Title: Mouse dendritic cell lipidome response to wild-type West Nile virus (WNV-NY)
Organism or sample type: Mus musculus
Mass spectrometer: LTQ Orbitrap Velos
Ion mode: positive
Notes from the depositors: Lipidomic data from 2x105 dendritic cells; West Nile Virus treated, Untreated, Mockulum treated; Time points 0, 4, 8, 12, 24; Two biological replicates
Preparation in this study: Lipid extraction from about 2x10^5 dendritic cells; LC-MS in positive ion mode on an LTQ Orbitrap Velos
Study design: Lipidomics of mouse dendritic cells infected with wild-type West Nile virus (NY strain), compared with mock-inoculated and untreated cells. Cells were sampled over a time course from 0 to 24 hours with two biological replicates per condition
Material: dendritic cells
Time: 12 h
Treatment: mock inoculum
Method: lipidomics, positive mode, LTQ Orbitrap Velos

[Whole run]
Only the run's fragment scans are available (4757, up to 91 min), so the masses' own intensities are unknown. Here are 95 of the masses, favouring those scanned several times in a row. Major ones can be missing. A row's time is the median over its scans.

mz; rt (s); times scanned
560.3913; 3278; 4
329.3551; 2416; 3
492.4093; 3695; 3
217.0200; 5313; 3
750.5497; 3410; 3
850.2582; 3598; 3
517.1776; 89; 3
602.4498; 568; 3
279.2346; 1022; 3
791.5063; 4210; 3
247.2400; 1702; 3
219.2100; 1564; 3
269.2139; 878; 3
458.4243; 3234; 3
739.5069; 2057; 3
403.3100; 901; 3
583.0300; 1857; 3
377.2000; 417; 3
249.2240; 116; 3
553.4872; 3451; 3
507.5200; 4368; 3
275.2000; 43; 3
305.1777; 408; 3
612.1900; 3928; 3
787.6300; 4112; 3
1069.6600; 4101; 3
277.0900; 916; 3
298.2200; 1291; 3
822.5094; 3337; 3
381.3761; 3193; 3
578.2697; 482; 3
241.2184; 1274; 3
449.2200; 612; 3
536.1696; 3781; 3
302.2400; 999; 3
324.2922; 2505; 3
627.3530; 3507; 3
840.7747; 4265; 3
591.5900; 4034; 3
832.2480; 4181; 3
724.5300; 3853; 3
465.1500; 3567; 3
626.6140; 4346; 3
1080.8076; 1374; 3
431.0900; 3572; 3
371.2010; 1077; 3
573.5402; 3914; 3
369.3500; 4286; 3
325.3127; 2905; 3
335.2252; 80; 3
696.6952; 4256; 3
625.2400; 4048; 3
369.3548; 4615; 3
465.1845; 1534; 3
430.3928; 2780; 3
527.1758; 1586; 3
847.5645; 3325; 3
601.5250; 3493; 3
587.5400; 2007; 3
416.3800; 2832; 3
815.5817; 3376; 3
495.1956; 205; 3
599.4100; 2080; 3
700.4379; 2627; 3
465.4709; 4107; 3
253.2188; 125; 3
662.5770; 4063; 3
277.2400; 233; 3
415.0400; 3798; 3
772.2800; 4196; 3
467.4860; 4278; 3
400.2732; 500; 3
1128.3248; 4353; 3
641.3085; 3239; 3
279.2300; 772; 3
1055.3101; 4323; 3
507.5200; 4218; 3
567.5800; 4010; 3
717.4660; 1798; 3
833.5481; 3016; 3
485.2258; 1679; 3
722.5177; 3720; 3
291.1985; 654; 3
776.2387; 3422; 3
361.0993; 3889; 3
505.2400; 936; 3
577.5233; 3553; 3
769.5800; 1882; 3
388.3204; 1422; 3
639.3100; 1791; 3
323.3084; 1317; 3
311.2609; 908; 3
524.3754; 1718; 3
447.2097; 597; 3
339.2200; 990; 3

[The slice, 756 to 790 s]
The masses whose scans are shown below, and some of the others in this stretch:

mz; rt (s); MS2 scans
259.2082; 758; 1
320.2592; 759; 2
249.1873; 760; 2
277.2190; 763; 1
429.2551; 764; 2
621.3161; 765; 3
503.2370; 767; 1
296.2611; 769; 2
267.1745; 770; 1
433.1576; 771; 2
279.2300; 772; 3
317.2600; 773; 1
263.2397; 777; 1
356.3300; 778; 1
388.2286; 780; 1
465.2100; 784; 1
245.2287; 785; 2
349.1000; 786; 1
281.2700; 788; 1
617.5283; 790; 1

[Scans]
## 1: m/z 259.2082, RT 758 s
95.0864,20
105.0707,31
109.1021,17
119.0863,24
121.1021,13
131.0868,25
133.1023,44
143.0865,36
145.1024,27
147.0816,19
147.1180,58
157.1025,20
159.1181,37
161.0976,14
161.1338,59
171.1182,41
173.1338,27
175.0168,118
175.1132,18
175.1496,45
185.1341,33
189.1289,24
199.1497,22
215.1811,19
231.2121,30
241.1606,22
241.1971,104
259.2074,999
The ion is C18H27O+. (p = 1.00).
Peak formulas, by exact mass:
95.0864 C7H11+ (loss of C11H16O)
105.0707 C8H9+ (loss of C10H18O)
109.1021 C8H13+ (loss of C10H14O)
119.0863 C9H11+ (loss of C9H16O)
121.1021 C9H13+ (loss of C9H14O)
131.0868 C10H11+ (loss of C8H16O)
133.1023 C10H13+ (loss of C8H14O)
143.0865 C11H11+ (loss of C7H16O)
145.1024 C11H13+ (loss of C7H14O)
147.0816 C10H11O+ (loss of C8H16)
147.1180 C11H15+ (loss of C7H12O)
157.1025 C12H13+ (loss of C6H14O)
159.1181 C12H15+ (loss of C6H12O)
161.0976 C11H13O+ (loss of C7H14)
161.1338 C12H17+ (loss of C6H10O)
171.1182 C13H15+ (loss of C5H12O)
173.1338 C13H17+ (loss of C5H10O)
175.1132 C12H15O+ (loss of C6H12)
175.1496 C13H19+ (loss of C5H8O)
185.1341 C14H17+ (loss of C4H10O)
189.1289 C13H17O+ (loss of C5H10)
199.1497 C15H19+ (loss of C3H8O)
215.1811 C16H23+ (loss of C2H4O)
231.2121 C17H27+ (loss of CO)
241.1971 C18H25+ (loss of H2O)
259.2074 C18H27O+ precursor

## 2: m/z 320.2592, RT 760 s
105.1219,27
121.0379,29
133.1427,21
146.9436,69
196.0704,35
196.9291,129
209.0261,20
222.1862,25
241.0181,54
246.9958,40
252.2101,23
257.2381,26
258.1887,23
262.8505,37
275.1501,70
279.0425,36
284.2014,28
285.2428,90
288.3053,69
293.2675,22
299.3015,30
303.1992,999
Tentative composition C18H35NNaO2+. This ion alone may not settle the call.

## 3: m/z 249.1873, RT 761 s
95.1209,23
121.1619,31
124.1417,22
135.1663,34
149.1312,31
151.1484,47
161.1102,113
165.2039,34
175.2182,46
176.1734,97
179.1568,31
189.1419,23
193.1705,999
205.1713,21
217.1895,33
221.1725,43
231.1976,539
The ion is C16H25O2+. A better scan would help confirm this. Some main peaks are unassigned, so the spectrum may be mixed.

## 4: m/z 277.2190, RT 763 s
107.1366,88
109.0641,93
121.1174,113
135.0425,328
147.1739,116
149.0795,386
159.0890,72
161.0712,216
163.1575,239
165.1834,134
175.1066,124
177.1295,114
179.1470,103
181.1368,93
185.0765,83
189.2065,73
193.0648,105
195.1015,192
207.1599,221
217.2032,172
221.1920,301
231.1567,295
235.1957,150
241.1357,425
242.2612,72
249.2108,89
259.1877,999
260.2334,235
Tentative composition C18H29O2+. A better scan would help confirm this. Some main peaks are unassigned, so the spectrum may be mixed.

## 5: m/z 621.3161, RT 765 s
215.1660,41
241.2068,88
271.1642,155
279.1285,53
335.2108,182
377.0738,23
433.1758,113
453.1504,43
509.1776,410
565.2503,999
C33H51O7P2+; most likely C33H50O7P2 as [M+H]+. No structure assigned. (p = 0.89). Likely class: Benzene and substituted derivatives. A better scan would help confirm this.
Structure candidates for C33H50O7P2 [M+H]+, most likely first:
CC(C)(C)c1ccc(OP2OCC3(CO2)COP(=O)(Oc2ccc(C(C)(C)C)cc2C(C)(C)C)OC3)c(C(C)(C)C)c1, p=0.29
CC(C)(C)c1ccc(OP2(=O)OCC3(CO2)COP(=O)(c2ccc(C(C)(C)C)cc2C(C)(C)C)OC3)c(C(C)(C)C)c1 (in silico), p=0.03
not listed, p=0.68
Peak formulas, by exact mass:
215.1660 C12H23O3+
279.1285 C12H25O3P2+
565.2503 C29H43O7P2+ (loss of C4H8)

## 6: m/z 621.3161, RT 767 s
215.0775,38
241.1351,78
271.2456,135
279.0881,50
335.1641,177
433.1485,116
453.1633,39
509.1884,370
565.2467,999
The ion is C33H51O7P2+. A better scan would help confirm this.

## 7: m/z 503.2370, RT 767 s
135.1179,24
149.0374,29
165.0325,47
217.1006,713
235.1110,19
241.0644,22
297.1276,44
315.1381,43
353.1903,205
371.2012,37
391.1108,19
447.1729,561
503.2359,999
Mass differences fit C4H8 to 447.1729. Ranked ion formulas (unconfirmed): C24H41O7P2+, score 0.80. If right, neutral C24H40O7P2, [M+H]+. Under C24H41O7P2+: fragments: 447.1729 C20H33O7P2+, 353.1903 C19H30O4P+, 297.1276 C15H22O4P+, 217.1006 C10H18O3P+, 165.0325 C5H10O4P+.

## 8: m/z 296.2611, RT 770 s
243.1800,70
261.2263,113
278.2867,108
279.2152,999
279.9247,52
The ion is C18H34NO2+. A better scan would help confirm this. Some main peaks are unassigned, so the spectrum may be mixed.

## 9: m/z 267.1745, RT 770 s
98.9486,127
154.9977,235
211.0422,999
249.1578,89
Tentative composition C12H28O4P+. Some main peaks are unassigned, so the spectrum may be mixed.

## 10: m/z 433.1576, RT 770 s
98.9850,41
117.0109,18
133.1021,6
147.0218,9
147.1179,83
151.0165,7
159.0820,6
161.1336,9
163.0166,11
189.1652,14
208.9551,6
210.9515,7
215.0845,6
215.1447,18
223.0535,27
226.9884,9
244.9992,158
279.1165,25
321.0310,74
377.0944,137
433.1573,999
Mass differences fit C4H8 to 377.0944. Fragments with one fitting formula: 161.1336 C12H17+, 147.1179 C11H15+. Ranked ion formulas (unconfirmed): C19H31O7P2+, score 0.29.

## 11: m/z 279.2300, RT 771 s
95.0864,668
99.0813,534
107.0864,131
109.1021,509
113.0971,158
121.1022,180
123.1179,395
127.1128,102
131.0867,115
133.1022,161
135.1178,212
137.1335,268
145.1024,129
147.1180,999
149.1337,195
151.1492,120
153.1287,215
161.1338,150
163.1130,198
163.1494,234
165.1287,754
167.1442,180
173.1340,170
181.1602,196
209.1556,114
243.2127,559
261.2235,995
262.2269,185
Fragments with one fitting formula: 127.1128 C8H15O+, 113.0971 C7H13O+, 99.0813 C6H11O+.

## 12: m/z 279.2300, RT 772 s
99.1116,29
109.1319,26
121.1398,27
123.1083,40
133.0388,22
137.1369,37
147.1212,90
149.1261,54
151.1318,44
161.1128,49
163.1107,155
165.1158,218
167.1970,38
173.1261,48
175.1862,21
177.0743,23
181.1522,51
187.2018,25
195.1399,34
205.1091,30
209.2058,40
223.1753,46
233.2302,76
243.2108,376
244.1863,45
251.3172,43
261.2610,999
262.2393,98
Tentative composition C13H31N2O4+. A better scan would help confirm this. Some main peaks are unassigned, so the spectrum may be mixed.

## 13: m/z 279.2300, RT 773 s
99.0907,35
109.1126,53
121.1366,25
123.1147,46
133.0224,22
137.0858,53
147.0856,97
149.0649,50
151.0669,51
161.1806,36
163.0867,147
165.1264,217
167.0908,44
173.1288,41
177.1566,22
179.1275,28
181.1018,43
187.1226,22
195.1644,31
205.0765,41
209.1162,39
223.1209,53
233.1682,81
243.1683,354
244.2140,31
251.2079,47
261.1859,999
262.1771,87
Tentative composition C13H31N2O4+. A better scan would help confirm this. Some main peaks are unassigned, so the spectrum may be mixed.

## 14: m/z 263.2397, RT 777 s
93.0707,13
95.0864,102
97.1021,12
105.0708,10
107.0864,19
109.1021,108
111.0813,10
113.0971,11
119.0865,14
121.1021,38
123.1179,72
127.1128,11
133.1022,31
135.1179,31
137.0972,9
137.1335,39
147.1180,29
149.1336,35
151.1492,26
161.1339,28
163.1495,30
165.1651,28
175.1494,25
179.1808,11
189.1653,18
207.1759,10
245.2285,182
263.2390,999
The ion is C18H31O+. (p = 1.00).
Peak formulas, by exact mass:
93.0707 C7H9+ (loss of C11H22O)
95.0864 C7H11+ (loss of C11H20O)
97.1021 C7H13+ (loss of C11H18O)
105.0708 C8H9+ (loss of C10H22O)
107.0864 C8H11+ (loss of C10H20O)
109.1021 C8H13+ (loss of C10H18O)
111.0813 C7H11O+ (loss of C11H20)
113.0971 C7H13O+ (loss of C11H18)
119.0865 C9H11+ (loss of C9H20O)
121.1021 C9H13+ (loss of C9H18O)
123.1179 C9H15+ (loss of C9H16O)
127.1128 C8H15O+ (loss of C10H16)
133.1022 C10H13+ (loss of C8H18O)
135.1179 C10H15+ (loss of C8H16O)
137.0972 C9H13O+ (loss of C9H18)
137.1335 C10H17+ (loss of C8H14O)
147.1180 C11H15+ (loss of C7H16O)
149.1336 C11H17+ (loss of C7H14O)
151.1492 C11H19+ (loss of C7H12O)
161.1339 C12H17+ (loss of C6H14O)
163.1495 C12H19+ (loss of C6H12O)
165.1651 C12H21+ (loss of C6H10O)
175.1494 C13H19+ (loss of C5H12O)
179.1808 C13H23+ (loss of C5H8O)
189.1653 C14H21+ (loss of C4H10O)
207.1759 C14H23O+ (loss of C4H8)
245.2285 C18H29+ (loss of H2O)
263.2390 C18H31O+ precursor

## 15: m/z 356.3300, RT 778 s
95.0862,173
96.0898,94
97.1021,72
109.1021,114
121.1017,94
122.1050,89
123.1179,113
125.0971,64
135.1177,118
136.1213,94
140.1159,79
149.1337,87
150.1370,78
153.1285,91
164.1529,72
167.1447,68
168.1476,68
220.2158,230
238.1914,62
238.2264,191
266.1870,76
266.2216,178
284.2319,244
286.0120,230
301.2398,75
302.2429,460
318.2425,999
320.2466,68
Fragments with one fitting formula: 167.1447 C11H19O+, 153.1285 C10H17O+, 149.1337 C11H17+, 135.1177 C10H15+, 125.0971 C8H13O+, 123.1179 C9H15+, 121.1017 C9H13+, 109.1021 C8H13+, 97.1021 C7H13+, 95.0862 C7H11+.

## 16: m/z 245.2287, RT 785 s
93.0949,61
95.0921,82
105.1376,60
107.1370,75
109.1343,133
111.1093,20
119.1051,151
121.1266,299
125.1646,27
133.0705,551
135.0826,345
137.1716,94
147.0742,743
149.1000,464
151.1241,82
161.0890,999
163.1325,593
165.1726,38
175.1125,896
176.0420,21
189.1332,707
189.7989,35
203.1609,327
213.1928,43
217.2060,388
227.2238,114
The ion is C18H29+. A better scan would help confirm this. Some main peaks are unassigned, so the spectrum may be mixed.

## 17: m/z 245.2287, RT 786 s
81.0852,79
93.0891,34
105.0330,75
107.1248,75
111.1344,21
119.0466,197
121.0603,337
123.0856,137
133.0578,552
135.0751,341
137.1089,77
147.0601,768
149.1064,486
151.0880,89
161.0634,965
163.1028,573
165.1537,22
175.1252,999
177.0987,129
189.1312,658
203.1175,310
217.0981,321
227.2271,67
The ion is C18H29+. A better scan would help confirm this. Some main peaks are unassigned, so the spectrum may be mixed.

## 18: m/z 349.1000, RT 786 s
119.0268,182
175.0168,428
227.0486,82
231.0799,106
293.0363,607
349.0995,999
Mass differences fit C4H8 to 293.0363. Ranked ion formulas (unconfirmed): C14H23O6P2+, score 0.16.

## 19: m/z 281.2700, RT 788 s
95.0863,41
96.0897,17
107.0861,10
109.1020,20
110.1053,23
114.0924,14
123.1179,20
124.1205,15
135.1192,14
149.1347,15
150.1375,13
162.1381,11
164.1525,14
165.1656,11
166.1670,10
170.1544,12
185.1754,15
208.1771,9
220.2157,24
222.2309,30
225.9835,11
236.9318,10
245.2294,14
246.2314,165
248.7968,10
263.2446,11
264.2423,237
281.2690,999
Tentative composition C18H34NO+. The selected precursor is its M+1 isotope peak.

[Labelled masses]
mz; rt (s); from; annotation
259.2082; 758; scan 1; C18H27O+
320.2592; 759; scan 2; tentatively C18H35NNaO2+
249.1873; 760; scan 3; probably C16H25O2+ (the spectrum may be mixed)
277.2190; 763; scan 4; tentatively C18H29O2+ (the spectrum may be mixed)
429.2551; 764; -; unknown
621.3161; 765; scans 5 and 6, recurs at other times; probably C33H50O7P2 [M+H]+ (perhaps background, or a peak's tail)
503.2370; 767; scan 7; unknown
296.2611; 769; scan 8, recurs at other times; probably C18H34NO2+ (the spectrum may be mixed) (perhaps background, or a peak's tail)
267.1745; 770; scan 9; tentatively C12H28O4P+ (the spectrum may be mixed)
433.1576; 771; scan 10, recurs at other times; unknown (perhaps background, or a peak's tail)
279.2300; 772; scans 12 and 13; tentatively C13H31N2O4+ (the spectrum may be mixed)
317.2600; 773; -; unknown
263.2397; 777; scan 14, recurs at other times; C18H31O+ (perhaps background, or a peak's tail)
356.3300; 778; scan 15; unknown
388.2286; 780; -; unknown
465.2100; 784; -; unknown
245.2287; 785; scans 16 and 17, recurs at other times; probably C18H29+ (the spectrum may be mixed) (perhaps background, or a peak's tail)
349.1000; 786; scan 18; unknown
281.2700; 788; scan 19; perhaps an isotope peak of C18H34NO+
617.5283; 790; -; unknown